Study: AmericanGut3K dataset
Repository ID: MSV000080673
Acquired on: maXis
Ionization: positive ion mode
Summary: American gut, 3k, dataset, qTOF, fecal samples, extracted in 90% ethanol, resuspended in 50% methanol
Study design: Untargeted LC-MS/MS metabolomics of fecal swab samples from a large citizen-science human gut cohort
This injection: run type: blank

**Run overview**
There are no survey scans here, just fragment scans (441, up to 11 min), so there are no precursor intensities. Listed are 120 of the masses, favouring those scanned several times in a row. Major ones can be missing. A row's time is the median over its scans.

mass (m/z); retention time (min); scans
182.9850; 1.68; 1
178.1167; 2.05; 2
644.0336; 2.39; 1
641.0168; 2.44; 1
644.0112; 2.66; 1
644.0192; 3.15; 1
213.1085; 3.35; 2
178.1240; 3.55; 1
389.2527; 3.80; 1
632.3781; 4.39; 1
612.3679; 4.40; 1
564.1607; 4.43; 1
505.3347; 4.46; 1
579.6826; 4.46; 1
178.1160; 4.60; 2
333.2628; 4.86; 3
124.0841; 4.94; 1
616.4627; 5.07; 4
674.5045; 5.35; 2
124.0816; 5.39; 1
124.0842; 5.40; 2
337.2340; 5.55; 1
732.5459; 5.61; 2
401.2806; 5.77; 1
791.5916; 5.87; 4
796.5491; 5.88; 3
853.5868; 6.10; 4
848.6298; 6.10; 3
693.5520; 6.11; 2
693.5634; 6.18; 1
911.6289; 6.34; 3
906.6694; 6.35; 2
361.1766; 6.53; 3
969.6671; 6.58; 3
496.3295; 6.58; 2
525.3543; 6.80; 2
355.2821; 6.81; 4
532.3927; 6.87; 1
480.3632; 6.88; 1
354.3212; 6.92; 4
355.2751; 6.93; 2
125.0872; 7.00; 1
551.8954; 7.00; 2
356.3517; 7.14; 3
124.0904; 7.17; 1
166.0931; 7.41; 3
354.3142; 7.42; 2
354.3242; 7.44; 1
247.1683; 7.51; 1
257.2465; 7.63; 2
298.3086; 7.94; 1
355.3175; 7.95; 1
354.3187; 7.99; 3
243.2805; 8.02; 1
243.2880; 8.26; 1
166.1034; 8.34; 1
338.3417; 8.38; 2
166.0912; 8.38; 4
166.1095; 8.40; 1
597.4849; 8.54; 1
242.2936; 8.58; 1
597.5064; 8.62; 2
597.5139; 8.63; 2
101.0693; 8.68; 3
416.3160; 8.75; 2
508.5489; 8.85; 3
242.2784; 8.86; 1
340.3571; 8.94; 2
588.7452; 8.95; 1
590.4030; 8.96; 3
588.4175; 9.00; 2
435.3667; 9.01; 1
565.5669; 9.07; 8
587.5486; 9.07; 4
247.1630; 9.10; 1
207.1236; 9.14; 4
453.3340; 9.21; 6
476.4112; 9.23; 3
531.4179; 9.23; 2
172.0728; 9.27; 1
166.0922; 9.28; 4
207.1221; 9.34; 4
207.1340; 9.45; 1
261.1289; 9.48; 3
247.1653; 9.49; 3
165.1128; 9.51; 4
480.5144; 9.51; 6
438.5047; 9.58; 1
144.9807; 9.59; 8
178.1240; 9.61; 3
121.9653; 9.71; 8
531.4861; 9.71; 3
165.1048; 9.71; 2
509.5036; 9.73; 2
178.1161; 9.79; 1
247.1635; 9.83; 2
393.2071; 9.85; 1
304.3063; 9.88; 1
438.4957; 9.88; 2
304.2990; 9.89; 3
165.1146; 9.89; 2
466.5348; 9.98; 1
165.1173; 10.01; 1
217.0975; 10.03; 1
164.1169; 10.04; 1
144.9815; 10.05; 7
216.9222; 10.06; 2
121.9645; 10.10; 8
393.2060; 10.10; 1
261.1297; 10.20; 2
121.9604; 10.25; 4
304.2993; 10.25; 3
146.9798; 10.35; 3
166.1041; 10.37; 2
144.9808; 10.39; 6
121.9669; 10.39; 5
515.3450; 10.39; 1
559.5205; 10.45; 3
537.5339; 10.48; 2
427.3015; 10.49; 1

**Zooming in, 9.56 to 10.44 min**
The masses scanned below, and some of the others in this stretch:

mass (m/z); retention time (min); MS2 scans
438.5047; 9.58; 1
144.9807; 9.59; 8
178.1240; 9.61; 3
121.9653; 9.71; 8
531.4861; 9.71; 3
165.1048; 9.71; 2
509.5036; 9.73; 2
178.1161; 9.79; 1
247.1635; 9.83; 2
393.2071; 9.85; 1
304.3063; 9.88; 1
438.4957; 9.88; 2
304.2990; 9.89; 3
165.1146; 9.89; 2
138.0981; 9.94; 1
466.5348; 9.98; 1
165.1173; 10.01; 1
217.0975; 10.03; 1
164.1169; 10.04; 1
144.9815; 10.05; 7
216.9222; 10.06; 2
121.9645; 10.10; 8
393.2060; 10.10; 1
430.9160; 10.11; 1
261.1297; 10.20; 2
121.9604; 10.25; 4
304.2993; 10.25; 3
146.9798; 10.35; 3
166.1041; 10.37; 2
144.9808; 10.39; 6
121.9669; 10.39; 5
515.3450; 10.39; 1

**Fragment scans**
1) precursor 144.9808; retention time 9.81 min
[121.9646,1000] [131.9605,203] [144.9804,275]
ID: Reads as inorganic or metal-containing ion.

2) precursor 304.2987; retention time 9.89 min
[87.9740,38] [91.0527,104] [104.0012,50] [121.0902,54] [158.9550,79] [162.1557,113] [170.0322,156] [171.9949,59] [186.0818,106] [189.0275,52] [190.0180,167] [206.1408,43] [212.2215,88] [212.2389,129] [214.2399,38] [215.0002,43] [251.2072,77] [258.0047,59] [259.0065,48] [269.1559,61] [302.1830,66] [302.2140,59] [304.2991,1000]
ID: Ion formula probably C21H38N+.

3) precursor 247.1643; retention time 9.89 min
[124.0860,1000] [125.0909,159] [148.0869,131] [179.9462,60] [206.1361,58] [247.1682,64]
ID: Ion formula probably C11H23N2O4+. A better scan would help confirm this. Much of the strong signal is not assigned to this ion.

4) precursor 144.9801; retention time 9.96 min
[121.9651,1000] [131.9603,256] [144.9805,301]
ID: Reads as inorganic or metal-containing ion.

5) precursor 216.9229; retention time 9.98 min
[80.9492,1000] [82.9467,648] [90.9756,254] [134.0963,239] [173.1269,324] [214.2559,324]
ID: Probably not a sample metabolite as such: salt cluster ion, C2O2ClF3Na3+.

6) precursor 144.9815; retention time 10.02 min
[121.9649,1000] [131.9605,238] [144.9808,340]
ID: Reads as inorganic or metal-containing ion.

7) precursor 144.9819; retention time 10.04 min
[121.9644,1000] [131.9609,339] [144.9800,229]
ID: Reads as inorganic or metal-containing ion.

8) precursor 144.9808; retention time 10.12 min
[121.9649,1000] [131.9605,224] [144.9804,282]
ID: Reads as inorganic or metal-containing ion.

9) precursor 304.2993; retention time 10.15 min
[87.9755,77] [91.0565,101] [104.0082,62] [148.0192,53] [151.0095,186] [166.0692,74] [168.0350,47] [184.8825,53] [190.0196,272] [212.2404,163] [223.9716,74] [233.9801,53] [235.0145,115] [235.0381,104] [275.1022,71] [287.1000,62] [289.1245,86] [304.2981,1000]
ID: Ion formula probably C21H38N+.

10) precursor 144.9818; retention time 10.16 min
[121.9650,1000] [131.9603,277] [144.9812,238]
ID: Reads as inorganic or metal-containing ion.

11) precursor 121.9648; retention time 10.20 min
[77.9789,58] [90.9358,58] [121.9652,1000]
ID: Reads as inorganic or metal-containing ion. A better scan would help confirm this.

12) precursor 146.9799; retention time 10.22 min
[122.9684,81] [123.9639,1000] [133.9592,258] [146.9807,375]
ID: Reads as inorganic or metal-containing ion.

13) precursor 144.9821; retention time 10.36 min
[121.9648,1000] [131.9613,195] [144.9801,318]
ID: Reads as inorganic or metal-containing ion.

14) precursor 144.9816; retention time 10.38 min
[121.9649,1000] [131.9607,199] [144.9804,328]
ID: Reads as inorganic or metal-containing ion.

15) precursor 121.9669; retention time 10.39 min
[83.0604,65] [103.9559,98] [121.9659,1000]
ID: Reads as inorganic or metal-containing ion. A better scan would help confirm this.

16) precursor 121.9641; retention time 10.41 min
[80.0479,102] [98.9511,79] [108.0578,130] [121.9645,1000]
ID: Reads as inorganic or metal-containing ion. A better scan would help confirm this.

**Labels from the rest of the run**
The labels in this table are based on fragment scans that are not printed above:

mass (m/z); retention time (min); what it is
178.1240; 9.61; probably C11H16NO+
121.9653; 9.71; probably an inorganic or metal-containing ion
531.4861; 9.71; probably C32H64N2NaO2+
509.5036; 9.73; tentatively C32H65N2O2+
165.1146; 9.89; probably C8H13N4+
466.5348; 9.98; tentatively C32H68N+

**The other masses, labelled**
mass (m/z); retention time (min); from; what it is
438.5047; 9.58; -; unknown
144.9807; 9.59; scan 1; probably an inorganic or metal-containing ion
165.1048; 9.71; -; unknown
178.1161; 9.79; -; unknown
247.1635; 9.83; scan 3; tentatively C11H23N2O4+ (the spectrum may be mixed)
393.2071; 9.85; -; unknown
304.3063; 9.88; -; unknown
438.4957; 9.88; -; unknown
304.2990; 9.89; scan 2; tentatively C21H38N+
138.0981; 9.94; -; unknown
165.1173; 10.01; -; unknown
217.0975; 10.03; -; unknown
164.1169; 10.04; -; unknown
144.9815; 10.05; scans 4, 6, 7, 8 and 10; probably an inorganic or metal-containing ion
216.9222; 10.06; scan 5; probably a salt cluster ion
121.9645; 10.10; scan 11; probably an inorganic or metal-containing ion
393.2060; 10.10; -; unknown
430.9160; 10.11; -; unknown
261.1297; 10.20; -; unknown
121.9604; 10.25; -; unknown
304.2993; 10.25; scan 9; tentatively C21H38N+
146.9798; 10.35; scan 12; probably an inorganic or metal-containing ion
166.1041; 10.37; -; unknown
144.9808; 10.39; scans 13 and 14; probably an inorganic or metal-containing ion
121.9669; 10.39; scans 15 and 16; probably an inorganic or metal-containing ion
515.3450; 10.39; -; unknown